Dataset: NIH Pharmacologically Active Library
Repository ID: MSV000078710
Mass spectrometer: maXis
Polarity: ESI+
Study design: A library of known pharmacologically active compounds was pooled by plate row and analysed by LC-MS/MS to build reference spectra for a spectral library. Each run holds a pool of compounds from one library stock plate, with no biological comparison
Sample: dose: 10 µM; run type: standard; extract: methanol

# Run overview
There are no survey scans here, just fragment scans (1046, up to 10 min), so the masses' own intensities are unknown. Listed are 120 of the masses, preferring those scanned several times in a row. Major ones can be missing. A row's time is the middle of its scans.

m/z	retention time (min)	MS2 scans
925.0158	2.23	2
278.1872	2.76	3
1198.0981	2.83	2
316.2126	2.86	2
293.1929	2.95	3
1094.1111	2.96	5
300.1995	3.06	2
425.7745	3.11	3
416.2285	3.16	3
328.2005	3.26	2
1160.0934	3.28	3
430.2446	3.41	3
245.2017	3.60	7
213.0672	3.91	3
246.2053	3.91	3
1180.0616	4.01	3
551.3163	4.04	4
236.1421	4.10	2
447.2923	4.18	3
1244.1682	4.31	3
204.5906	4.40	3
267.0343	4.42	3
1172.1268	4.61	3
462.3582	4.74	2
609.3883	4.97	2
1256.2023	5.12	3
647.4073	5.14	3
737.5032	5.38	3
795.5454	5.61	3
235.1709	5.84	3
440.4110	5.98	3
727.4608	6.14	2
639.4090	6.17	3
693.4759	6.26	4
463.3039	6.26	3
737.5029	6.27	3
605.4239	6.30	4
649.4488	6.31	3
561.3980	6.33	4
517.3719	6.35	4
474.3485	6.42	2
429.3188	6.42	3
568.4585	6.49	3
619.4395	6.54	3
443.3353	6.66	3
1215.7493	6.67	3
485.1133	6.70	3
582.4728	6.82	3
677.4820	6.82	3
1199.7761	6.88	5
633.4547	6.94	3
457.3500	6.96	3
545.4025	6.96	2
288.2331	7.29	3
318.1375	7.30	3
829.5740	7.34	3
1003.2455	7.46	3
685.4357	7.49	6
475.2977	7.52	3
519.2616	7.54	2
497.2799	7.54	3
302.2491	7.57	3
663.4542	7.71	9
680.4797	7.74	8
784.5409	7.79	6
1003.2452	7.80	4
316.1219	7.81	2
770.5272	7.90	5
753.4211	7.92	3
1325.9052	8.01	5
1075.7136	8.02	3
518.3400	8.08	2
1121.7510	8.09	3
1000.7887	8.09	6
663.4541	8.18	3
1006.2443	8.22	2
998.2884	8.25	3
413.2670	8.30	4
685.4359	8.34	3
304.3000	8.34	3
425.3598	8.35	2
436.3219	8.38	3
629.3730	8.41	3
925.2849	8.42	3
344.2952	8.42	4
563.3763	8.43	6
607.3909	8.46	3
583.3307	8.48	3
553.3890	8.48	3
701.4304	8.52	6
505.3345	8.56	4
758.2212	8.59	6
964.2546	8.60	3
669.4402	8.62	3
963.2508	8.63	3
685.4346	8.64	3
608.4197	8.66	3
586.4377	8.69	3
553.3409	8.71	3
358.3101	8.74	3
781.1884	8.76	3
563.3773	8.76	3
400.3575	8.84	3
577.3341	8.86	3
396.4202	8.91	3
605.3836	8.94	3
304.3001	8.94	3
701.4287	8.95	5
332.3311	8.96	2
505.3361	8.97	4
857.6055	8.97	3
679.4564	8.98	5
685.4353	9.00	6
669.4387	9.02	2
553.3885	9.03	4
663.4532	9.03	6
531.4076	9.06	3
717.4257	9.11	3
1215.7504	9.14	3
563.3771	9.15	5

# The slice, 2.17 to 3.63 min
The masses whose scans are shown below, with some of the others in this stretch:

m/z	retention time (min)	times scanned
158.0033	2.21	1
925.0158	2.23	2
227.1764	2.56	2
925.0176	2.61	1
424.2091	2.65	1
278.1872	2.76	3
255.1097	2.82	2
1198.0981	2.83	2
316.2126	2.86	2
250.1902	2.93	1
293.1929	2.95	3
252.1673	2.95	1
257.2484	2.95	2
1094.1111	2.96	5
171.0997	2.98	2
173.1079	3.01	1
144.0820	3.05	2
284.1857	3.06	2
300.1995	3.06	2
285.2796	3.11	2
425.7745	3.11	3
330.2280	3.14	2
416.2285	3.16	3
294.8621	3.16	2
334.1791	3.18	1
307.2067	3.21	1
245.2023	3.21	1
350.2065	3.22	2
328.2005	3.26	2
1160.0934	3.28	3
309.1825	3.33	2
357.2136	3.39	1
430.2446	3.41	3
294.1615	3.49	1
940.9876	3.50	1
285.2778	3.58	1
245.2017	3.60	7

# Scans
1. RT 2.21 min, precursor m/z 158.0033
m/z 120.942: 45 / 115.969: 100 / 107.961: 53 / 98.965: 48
Ion formula probably C2H9NO3PS+. Confidence 0.48.

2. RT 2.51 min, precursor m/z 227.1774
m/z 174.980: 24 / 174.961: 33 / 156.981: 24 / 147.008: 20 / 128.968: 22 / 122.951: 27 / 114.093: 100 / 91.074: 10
Ion formula C12H23N2O2+; adduct and structure open. This scan alone may not settle the call. Some main peaks are unassigned, so the spectrum may be mixed.

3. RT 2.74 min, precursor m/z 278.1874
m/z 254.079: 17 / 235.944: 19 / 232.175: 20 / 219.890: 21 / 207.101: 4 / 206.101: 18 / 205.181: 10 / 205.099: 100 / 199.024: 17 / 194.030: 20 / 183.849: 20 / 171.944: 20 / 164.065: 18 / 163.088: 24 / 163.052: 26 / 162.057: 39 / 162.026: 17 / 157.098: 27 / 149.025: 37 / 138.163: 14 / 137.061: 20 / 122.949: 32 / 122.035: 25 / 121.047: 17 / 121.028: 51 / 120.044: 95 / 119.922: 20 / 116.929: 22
[M+H]+ of C15H23N3O2; best candidate, uncertain: N-Acetylprocainamide, CCN(CC)CCNC(=O)c1ccc(NC(C)=O)cc1. Some main peaks are unassigned, so the spectrum may be mixed.

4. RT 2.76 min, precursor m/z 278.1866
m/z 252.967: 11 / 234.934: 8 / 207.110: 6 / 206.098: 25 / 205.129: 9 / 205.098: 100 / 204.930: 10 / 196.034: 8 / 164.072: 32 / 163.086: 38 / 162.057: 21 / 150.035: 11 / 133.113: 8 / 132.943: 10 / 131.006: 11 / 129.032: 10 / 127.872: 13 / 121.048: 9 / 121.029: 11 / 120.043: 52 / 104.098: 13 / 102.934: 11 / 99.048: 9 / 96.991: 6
[M+H]+ of C15H23N3O2; best candidate, uncertain: N-Acetylprocainamide, CCN(CC)CCNC(=O)c1ccc(NC(C)=O)cc1. Confidence 0.61. Likely class: Benzene and substituted derivatives.
Ranked candidates for C15H23N3O2 [M+H]+: N-Acetylprocainamide, CCN(CC)CCNC(=O)c1ccc(NC(C)=O)cc1 (0.61) | other (0.39)

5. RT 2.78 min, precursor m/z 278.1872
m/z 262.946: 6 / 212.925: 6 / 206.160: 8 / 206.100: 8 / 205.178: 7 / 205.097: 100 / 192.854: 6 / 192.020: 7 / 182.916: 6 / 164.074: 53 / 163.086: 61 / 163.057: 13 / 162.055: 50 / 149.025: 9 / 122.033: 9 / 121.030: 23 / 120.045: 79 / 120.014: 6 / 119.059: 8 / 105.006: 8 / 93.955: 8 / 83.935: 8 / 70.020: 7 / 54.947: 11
Peaks explained: 205.097 C11H13N2O2+, 163.086 C9H11N2O+, 162.055 C9H8NO2+, 121.030 C7H5O2+, 120.045 C7H6NO+, 119.059 C7H7N2+. [M+H]+ of C15H23N3O2, probably N-Acetylprocainamide, CCN(CC)CCNC(=O)c1ccc(NC(C)=O)cc1. Confidence 0.89. Likely class: Benzene and substituted derivatives.
Ranked candidates for C15H23N3O2 [M+H]+: N-Acetylprocainamide, CCN(CC)CCNC(=O)c1ccc(NC(C)=O)cc1 (0.89) | other (0.11)

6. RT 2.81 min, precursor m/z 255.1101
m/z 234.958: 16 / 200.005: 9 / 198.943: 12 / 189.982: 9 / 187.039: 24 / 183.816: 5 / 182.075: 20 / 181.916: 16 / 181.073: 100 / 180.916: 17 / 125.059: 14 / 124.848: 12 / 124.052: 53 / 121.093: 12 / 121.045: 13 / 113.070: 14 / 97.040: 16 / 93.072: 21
dyphylline, Cn1c(=O)c2c(ncn2CC(O)CO)n(C)c1=O or a close isomer (C10H14N4O4, [M+H]+). Confidence 0.93. Likely class: Imidazopyrimidines.
Ranked candidates for C10H14N4O4 [M+H]+: dyphylline, Cn1c(=O)c2c(ncn2CC(O)CO)n(C)c1=O (0.43) | 7-(3,3-dihydroxypropyl)-1,3-dimethylpurine-2,6-dione, Cn1c(=O)c2c(ncn2CCC(O)O)n(C)c1=O (0.11) | other (0.46)

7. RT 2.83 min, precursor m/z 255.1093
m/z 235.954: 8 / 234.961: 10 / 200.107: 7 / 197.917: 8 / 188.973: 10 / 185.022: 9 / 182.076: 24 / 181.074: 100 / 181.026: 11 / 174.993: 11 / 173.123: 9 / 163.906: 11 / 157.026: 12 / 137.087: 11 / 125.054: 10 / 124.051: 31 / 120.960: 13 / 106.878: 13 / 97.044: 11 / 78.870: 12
[M+H]+ of C10H14N4O4; best candidate, uncertain: dyphylline, Cn1c(=O)c2c(ncn2CC(O)CO)n(C)c1=O. Confidence 0.56. Likely class: Imidazopyrimidines.
Ranked candidates for C10H14N4O4 [M+H]+: dyphylline, Cn1c(=O)c2c(ncn2CC(O)CO)n(C)c1=O (0.56) | 7-(3,3-dihydroxypropyl)-1,3-dimethylpurine-2,6-dione, Cn1c(=O)c2c(ncn2CCC(O)O)n(C)c1=O (0.07) | 1-(2,3-dihydroxypropyl)-3,7-dimethylpurine-2,6-dione, Cn1cnc2c1c(=O)n(CC(O)CO)c(=O)n2C (0.03) | other (0.34)

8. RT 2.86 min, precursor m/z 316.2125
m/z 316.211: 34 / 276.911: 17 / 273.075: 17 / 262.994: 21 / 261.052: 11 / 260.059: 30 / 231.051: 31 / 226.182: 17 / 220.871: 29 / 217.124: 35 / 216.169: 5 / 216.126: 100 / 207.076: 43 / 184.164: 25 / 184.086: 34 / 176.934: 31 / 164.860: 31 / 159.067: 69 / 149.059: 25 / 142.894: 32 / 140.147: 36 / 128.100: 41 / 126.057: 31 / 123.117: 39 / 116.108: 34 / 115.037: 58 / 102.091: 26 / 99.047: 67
Peaks explained: 217.124 C14H17O2+, 149.059 C9H9O2+, 123.117 C9H15+, 116.108 C6H14NO+, 115.037 C5H7O3+, 102.091 C5H12NO+. Ion formula probably C16H30NO5+. Some main peaks are unassigned, so the spectrum may be mixed.

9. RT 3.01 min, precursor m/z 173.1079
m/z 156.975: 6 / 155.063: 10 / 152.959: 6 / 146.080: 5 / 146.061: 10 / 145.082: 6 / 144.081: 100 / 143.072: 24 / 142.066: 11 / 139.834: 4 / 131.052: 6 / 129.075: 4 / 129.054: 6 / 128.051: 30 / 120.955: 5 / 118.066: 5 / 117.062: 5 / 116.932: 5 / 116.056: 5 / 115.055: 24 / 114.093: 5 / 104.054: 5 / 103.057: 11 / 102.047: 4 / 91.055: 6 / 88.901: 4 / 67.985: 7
Ion formula C11H13N2+; adduct and structure open. Confidence 1.00.

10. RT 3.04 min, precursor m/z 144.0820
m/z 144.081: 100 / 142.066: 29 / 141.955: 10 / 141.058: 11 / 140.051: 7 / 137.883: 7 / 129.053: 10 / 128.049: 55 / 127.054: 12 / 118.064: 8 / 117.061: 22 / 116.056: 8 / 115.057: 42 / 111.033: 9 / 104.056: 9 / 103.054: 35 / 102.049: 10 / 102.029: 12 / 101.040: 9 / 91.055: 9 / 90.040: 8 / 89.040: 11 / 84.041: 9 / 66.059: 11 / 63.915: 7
Losses from the precursor: NH3 to 127.054. Ion formula C10H10N+; adduct and structure open.

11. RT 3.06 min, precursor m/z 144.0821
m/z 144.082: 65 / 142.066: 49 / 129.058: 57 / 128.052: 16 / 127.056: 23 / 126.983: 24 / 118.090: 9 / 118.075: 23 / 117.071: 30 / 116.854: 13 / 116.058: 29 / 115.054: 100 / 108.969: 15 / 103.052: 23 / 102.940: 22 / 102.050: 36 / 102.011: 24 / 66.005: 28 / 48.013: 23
Losses from the precursor: HCN to 117.071. Assigned ions: 117.071 C9H9+, 115.054 C9H7+. Ion formula C10H10N+; adduct and structure open.

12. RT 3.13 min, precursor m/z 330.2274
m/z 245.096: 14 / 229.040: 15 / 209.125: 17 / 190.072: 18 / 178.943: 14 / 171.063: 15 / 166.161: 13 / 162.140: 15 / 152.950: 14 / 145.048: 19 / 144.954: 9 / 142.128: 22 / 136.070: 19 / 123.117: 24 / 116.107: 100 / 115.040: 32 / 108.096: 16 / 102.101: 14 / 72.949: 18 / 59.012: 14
Ion C17H32NO5+, likely [M+H]+ of C17H31NO5; structure open. This scan alone may not settle the call. Confidence 0.82.

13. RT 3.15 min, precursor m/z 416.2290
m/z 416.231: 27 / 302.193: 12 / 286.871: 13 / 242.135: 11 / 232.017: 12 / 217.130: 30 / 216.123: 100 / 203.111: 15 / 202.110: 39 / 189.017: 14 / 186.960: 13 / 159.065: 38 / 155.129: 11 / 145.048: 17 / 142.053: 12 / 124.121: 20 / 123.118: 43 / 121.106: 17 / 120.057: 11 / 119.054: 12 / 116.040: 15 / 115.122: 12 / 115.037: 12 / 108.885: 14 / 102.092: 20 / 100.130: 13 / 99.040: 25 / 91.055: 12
Ion C20H34NO8+, likely [M+H]+ of C20H33NO8; structure open. This scan alone may not settle the call. Confidence 0.89.
Ranked candidates for C20H33NO8 [M+H]+: COC(=O)CCC(=O)OCCN1C(C)(C)CC(OC(=O)CCC(=O)O)CC1(C)C (in silico) (0.14) | other (0.86)

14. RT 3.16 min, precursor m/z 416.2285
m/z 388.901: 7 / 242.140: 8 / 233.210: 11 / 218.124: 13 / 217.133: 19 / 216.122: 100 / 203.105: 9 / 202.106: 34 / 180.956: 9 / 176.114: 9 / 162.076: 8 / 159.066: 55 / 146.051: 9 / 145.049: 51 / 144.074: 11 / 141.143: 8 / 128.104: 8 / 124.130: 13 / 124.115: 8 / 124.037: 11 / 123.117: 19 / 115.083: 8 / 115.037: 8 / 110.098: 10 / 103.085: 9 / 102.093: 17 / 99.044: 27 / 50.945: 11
Ion C20H34NO8+, likely [M+H]+ of C20H33NO8; structure open. This scan alone may not settle the call. Confidence 0.90.
Ranked candidates for C20H33NO8 [M+H]+: COC(=O)CCC(=O)OCCN1C(C)(C)CC(OC(=O)CCC(=O)O)CC1(C)C (in silico) (0.14) | other (0.86)

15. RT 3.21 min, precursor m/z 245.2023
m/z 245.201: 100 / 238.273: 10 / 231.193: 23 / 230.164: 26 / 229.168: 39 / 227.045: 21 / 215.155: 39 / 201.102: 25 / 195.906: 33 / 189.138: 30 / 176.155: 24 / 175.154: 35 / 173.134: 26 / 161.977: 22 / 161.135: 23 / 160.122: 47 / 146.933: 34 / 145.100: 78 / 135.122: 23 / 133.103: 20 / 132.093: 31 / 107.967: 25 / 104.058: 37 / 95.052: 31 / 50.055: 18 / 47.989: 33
Losses from the precursor: C4H8 to 189.138. [M+H]+ of C16H24N2; best candidate, uncertain: Xylometazoline, Cc1cc(C(C)(C)C)cc(C)c1CC1=NCCN1. Some main peaks are unassigned, so the spectrum may be mixed.

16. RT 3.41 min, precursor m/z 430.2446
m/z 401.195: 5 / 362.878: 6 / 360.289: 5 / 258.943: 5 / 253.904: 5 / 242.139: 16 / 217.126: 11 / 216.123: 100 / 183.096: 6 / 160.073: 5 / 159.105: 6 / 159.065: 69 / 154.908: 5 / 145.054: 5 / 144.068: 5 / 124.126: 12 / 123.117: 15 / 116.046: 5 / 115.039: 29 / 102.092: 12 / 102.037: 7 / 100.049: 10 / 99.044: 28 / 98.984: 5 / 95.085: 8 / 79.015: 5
[M+H]+ of C21H35NO8, probably COC(=O)CCC(=O)OCCN1C(C)(C)CC(OC(=O)CCC(=O)OC)CC1(C)C. Confidence 0.75.
Ranked candidates for C21H35NO8 [M+H]+: COC(=O)CCC(=O)OCCN1C(C)(C)CC(OC(=O)CCC(=O)OC)CC1(C)C (0.75) | other (0.25)

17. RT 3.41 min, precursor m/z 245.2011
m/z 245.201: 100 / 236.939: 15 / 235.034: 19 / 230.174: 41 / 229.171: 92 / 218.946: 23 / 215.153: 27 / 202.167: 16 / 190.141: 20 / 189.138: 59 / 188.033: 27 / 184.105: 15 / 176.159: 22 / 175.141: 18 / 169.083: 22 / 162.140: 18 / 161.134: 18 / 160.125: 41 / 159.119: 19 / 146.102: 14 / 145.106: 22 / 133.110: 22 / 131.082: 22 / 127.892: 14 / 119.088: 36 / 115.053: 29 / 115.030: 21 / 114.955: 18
Losses from the precursor: C4H8 to 189.138. Fragments: 229.171 C15H21N2+, 215.153 C14H19N2+, 189.138 C12H17N2+, 115.053 C9H7+. Best structure, with high confidence: Xylometazoline, Cc1cc(C(C)(C)C)cc(C)c1CC1=NCCN1 (C16H24N2, [M+H]+). Some main peaks are unassigned, so the spectrum may be mixed.

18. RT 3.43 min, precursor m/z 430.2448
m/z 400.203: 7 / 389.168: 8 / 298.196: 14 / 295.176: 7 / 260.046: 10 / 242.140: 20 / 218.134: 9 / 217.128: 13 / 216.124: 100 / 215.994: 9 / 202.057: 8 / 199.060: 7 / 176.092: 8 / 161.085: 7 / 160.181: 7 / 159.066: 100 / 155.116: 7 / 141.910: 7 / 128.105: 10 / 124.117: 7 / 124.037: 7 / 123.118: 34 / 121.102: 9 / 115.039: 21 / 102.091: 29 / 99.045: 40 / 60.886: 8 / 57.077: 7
Assigned product ions: 216.124 C10H18NO4+, 159.066 C7H11O4+. [M+H]+ of C21H35NO8, probably COC(=O)CCC(=O)OCCN1C(C)(C)CC(OC(=O)CCC(=O)OC)CC1(C)C. Confidence 0.74.
Ranked candidates for C21H35NO8 [M+H]+: COC(=O)CCC(=O)OCCN1C(C)(C)CC(OC(=O)CCC(=O)OC)CC1(C)C (0.74) | other (0.26)

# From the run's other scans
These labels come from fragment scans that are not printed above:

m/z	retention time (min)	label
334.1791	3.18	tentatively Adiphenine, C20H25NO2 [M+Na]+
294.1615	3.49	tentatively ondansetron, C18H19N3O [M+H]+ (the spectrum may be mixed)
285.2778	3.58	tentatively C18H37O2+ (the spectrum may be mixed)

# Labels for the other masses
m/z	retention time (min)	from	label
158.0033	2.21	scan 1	tentatively C2H9NO3PS+
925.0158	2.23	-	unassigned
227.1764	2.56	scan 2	probably C12H23N2O2+ (the spectrum may be mixed)
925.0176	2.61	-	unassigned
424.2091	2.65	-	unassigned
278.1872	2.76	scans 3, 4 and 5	likely N-Acetylprocainamide, C15H23N3O2 [M+H]+
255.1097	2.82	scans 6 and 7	dyphylline or an isomer, C10H14N4O4 [M+H]+
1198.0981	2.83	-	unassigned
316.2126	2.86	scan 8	tentatively C16H30NO5+ (the spectrum may be mixed)
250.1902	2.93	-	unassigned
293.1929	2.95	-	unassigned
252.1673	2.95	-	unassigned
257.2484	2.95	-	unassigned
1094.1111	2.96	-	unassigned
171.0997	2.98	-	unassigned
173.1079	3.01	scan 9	C11H13N2+
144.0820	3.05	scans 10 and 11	probably C10H10N+
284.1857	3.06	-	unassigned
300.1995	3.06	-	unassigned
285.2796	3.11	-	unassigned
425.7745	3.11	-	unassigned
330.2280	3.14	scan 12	probably C17H31NO5 [M+H]+
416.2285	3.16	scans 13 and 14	probably C20H33NO8 [M+H]+
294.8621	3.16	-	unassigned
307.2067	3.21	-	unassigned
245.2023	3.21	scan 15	tentatively Xylometazoline, C16H24N2 [M+H]+ (the spectrum may be mixed)
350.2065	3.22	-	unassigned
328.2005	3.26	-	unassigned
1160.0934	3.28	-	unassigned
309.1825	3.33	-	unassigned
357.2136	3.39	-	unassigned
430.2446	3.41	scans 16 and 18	likely COC(=O)CCC(=O)OCCN1C(C)(C)CC(OC(=O)CCC(=O)OC)CC1(C)C, C21H35NO8 [M+H]+, usually a lab contaminant
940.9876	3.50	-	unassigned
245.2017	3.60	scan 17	likely Xylometazoline, C16H24N2 [M+H]+ (the spectrum may be mixed)